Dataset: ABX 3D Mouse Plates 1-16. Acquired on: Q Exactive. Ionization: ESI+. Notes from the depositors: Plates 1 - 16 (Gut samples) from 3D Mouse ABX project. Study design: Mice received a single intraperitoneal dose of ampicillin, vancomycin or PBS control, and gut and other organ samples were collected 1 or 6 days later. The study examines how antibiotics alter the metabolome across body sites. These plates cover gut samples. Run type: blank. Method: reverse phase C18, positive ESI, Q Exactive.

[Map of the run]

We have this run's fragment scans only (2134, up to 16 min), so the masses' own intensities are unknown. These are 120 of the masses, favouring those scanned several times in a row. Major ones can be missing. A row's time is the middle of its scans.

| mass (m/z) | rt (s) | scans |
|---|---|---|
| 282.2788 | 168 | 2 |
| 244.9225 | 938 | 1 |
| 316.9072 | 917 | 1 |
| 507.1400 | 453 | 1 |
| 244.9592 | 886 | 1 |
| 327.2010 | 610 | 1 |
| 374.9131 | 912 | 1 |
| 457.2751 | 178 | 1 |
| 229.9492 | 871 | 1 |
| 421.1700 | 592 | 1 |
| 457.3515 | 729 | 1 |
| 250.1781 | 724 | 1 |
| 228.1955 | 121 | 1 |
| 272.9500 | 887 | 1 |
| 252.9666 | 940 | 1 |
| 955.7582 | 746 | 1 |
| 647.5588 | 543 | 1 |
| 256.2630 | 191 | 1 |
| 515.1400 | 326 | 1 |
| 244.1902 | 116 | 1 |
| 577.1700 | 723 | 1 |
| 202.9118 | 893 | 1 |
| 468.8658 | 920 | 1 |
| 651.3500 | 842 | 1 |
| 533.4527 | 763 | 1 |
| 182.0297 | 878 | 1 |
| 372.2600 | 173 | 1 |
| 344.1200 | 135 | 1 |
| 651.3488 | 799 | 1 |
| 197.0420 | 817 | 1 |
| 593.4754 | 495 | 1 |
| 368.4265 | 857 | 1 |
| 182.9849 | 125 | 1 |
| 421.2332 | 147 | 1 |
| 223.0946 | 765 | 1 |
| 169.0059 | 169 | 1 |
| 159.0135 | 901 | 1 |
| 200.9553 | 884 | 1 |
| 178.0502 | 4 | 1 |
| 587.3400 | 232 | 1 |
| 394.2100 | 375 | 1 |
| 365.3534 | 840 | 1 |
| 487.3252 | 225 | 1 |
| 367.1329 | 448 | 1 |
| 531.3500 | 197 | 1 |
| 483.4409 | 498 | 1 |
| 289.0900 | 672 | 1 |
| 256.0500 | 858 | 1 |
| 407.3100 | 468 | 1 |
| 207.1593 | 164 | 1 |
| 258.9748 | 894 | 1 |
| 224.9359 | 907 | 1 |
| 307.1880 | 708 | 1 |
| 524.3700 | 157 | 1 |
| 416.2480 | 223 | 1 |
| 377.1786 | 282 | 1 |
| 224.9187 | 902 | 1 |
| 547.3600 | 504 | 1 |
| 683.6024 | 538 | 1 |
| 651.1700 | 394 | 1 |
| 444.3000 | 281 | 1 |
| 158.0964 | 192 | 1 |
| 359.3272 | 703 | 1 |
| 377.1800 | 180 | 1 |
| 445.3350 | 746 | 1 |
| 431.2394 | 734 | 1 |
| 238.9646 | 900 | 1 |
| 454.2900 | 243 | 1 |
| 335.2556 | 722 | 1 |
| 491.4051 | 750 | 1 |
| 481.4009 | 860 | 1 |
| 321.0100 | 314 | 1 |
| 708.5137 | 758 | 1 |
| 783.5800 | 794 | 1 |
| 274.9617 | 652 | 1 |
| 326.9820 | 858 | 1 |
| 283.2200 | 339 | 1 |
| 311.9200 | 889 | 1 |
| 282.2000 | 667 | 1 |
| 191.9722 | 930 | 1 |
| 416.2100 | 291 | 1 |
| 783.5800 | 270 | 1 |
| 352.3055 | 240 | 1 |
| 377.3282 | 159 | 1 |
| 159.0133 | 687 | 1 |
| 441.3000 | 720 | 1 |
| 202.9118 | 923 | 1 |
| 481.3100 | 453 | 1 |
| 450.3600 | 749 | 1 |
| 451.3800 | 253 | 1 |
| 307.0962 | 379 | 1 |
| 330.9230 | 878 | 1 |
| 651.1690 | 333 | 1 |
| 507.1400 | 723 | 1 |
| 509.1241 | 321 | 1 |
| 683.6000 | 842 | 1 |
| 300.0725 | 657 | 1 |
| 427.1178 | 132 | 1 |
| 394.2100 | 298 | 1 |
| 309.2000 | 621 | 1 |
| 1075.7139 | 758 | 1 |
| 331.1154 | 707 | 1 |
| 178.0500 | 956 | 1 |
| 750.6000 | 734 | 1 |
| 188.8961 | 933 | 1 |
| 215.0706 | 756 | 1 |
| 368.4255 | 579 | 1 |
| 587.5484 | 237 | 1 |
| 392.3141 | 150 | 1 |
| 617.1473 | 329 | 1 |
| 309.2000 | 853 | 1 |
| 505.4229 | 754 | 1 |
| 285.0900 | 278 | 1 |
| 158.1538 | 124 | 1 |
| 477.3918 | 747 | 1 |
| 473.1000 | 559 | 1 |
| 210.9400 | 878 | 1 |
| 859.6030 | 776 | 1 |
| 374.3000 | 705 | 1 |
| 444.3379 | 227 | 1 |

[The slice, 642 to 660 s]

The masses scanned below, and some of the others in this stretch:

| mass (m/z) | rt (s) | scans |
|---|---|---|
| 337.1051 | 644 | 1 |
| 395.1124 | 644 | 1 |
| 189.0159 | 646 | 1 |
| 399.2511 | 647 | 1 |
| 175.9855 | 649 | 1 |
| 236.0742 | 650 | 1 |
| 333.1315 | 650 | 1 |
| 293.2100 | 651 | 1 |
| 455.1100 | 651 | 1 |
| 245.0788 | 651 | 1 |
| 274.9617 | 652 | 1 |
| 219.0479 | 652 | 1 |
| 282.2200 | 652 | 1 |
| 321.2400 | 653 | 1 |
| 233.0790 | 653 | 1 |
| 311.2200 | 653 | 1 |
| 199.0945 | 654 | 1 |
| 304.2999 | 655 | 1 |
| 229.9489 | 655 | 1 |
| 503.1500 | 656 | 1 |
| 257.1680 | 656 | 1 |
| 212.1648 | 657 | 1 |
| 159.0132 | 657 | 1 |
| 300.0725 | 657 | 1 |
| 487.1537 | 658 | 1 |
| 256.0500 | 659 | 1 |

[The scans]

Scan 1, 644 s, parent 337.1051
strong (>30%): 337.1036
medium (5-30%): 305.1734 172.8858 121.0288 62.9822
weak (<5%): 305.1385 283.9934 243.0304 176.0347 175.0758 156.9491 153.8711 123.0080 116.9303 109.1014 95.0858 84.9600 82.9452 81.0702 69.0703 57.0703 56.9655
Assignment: Tentative composition C18H18NaO5+. The call may need more than this one scan.

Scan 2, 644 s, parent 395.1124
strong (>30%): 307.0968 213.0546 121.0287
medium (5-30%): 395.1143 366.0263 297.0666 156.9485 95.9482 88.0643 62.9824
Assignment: Ranked ion formulas (unconfirmed): C14H23N2O9S+ 0.10. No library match.

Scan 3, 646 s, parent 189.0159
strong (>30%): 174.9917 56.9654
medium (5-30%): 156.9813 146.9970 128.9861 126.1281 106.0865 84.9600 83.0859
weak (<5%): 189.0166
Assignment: No formula scored well. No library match.

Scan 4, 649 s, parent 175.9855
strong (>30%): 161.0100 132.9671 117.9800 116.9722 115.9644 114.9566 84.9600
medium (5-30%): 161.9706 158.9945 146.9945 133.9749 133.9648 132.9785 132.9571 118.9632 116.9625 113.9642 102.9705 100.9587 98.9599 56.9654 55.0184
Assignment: Reads as inorganic or metal-containing ion. (p = 0.80)

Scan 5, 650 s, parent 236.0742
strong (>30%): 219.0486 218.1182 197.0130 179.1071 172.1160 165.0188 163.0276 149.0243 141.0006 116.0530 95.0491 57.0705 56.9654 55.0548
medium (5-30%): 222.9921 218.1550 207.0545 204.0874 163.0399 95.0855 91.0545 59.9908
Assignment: Losses from the precursor: NH3 to 219.0486. Assigned product ions: 116.0530 C5H10NS+, 57.0705 C4H9+. Likely formula C12H13NO2S ([M+H]+, ion C12H14NO2S+).

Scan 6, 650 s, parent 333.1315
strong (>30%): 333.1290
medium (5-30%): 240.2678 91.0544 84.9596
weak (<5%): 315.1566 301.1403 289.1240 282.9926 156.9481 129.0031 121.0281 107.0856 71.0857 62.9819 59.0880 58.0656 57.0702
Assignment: Small ions: 107.0856 C8H11+, 91.0544 C7H7+, 71.0857 C5H11+, 58.0656 C3H8N+, 57.0702 C4H9+. Commonly read as 91.0544 (benzyl or tropylium), though other structures fit. No formula scored well. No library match.

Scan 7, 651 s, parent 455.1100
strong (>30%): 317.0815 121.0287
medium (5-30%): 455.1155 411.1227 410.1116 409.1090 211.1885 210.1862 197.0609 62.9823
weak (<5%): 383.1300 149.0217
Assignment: Losses from the precursor: CO2 to 411.1227. Tentative composition C27H19O7+. (p = 0.53)

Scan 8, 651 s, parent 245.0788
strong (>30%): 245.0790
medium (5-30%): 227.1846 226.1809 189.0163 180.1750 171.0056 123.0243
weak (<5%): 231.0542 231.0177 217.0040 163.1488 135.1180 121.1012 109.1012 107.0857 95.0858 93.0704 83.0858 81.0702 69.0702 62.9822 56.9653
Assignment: Losses from the precursor: C4H8 to 189.0163. Peaks explained: 189.0163 C8H6NaO4+, 81.0702 C6H9+. Ion formula C12H14NaO4+; adduct and structure open.

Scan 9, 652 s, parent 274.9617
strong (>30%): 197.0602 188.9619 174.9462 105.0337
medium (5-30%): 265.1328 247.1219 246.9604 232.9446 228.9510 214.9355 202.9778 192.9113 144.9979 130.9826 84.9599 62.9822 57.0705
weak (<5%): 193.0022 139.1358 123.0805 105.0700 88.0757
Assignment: Losses from the precursor: C3H2O3 to 188.9619. Small ions: 57.0705 C4H9+. No formula scored well. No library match.

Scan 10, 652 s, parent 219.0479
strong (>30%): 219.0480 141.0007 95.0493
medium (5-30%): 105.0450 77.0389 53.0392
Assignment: Losses from the precursor: C6H6 to 141.0007. Fragments: 141.0007 C6H5O2S+, 95.0493 C6H7O+. Likely Diphenylsulfone, O=S(=O)(c1ccccc1)c1ccccc1 (C12H10O2S, [M+H]+). (p = 0.90). Likely class: Benzene and substituted derivatives.
Ranked candidates for C12H10O2S [M+H]+:
- Diphenylsulfone, O=S(=O)(c1ccccc1)c1ccccc1 90%
- other 10%

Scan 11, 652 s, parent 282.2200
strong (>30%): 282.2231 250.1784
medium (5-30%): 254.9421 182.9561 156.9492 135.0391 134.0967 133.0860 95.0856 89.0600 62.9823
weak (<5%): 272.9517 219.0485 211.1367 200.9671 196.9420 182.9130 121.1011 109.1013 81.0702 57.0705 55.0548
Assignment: Small ions: 134.0967 C9H12N+, 121.1011 C9H13+, 95.0856 C7H11+, 81.0702 C6H9+, 57.0705 C4H9+. No formula scored well. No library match.

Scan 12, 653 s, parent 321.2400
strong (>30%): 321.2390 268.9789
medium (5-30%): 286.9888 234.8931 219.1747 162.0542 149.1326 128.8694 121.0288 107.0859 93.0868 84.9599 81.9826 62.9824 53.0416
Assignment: Small ions: 107.0859 C8H11+. No formula scored well. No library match.

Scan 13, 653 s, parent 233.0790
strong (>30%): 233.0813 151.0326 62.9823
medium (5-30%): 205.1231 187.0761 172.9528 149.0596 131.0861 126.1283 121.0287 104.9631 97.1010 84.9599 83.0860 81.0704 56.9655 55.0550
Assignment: Small ions: 131.0861 C10H11+, 97.1010 C7H13+, 83.0860 C6H11+, 81.0704 C6H9+, 55.0550 C4H7+. No formula scored well. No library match.

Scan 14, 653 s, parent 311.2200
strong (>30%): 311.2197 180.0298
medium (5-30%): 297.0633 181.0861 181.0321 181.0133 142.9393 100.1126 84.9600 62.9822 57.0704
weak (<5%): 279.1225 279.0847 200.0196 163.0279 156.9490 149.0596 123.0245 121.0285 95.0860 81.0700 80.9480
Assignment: Small ions: 100.1126 C6H14N+, 95.0860 C7H11+, 81.0700 C6H9+, 57.0704 C4H9+. No formula scored well. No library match.

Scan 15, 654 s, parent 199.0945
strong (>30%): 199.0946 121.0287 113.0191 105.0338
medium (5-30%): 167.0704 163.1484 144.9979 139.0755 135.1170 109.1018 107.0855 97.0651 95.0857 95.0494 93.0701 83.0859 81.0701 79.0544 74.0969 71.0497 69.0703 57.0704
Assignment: Small ions: 107.0855 C8H11+, 83.0859 C6H11+, 71.0497 C4H7O+, 69.0703 C5H9+, 57.0704 C4H9+. No formula scored well. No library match.

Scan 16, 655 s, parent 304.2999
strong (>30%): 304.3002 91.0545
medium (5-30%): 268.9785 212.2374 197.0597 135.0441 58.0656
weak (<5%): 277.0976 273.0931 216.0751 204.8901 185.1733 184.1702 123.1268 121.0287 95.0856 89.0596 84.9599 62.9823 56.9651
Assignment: Assigned product ions: 212.2374 C14H30N+, 95.0856 C7H11+, 91.0545 C7H7+, 58.0656 C3H8N+. Ion formula C21H38N+; adduct and structure open. (p = 1.00) Likely class: Benzene and substituted derivatives.

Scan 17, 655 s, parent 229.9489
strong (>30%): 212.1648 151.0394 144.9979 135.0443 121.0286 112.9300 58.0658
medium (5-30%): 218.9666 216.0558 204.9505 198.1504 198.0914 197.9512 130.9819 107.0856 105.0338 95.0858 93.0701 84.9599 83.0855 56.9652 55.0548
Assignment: No formula scored well. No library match.

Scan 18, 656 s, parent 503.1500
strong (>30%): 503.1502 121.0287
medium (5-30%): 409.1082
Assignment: Likely formula C32H22O6 ([M+H]+, ion C32H23O6+). (p = 0.89) Likely class: Benzene and substituted derivatives.

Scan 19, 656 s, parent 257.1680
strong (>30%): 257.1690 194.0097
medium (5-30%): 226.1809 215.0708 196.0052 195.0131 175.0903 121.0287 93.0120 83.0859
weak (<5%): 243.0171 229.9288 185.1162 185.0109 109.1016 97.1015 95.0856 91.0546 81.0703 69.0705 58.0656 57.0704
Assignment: Tentative composition C13H25N2OS+.

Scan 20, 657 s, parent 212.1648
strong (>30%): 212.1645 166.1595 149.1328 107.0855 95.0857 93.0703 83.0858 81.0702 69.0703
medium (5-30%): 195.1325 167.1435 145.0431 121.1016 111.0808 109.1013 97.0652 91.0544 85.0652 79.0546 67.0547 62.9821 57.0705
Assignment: Fragments: 166.1595 C11H20N+, 149.1328 C11H17+, 93.0703 C7H9+, 69.0703 C5H9+. Ion formula C12H22NO2+; adduct and structure open. (p = 1.00)

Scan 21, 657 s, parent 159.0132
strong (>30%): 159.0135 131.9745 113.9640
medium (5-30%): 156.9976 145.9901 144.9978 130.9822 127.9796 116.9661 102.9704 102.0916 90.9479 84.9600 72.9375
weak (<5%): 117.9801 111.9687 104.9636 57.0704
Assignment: Reads as inorganic or metal-containing ion. (p = 0.80)

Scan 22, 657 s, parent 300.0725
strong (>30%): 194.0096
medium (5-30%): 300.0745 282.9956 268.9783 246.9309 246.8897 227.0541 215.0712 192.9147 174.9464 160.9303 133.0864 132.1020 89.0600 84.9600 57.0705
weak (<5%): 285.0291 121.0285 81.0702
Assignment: Fragments: 194.0096 C9H8NS2+, 132.1020 C6H14NO2+, 81.0702 C6H9+, 57.0705 C4H9+. Tentative composition C13H18NO3S2+. (p = 0.65).
Ranked candidates for C13H17NO3S2 [M+H]+:
- OCCOCCOCCSc1nc2ccccc2s1 19%
- other 81%

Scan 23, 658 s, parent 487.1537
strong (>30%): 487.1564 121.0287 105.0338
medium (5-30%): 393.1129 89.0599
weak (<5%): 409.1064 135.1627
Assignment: Peaks explained: 409.1064 C26H17O5+, 393.1129 C26H17O4+, 105.0338 C7H5O+. Tentative composition C32H23O5+. (p = 0.61)

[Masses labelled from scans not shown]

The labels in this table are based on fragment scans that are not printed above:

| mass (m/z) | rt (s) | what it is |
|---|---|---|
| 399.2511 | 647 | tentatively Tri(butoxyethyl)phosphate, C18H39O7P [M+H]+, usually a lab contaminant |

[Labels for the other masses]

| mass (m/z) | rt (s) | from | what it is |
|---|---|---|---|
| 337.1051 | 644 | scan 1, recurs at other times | tentatively C18H18NaO5+ (perhaps background, or a peak's tail) |
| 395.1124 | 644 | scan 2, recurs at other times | unlabelled (perhaps background, or a peak's tail) |
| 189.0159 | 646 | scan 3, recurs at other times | unlabelled (perhaps background, or a peak's tail) |
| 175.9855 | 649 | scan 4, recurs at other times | probably an inorganic or metal-containing ion (perhaps background, or a peak's tail) |
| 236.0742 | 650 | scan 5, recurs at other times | probably C12H13NO2S [M+H]+ (perhaps background, or a peak's tail) |
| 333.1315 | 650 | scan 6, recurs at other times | unlabelled (perhaps background, or a peak's tail) |
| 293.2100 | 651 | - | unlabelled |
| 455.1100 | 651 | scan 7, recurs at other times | tentatively C27H19O7+ (perhaps background, or a peak's tail) |
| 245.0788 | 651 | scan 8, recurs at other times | probably C12H14NaO4+ (perhaps background, or a peak's tail) |
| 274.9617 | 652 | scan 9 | unlabelled |
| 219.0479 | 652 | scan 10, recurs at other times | likely Diphenylsulfone, C12H10O2S [M+H]+, usually a lab contaminant (perhaps background, or a peak's tail) |
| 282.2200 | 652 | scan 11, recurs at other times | unlabelled (perhaps background, or a peak's tail) |
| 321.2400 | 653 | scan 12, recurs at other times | unlabelled (perhaps background, or a peak's tail) |
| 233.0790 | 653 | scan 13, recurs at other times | unlabelled (perhaps background, or a peak's tail) |
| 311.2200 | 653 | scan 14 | unlabelled |
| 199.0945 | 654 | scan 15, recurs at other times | unlabelled (perhaps background, or a peak's tail) |
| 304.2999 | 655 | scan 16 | C21H38N+ |
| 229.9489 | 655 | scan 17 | unlabelled |
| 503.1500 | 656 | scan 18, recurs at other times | probably C32H22O6 [M+H]+ (perhaps background, or a peak's tail) |
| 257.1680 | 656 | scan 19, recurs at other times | tentatively C13H25N2OS+ (perhaps background, or a peak's tail) |
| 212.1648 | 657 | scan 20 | C12H22NO2+ |
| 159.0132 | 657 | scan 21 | probably an inorganic or metal-containing ion |
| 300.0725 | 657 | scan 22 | tentatively C13H18NO3S2+ |
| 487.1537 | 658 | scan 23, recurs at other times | tentatively C32H23O5+ (perhaps background, or a peak's tail) |
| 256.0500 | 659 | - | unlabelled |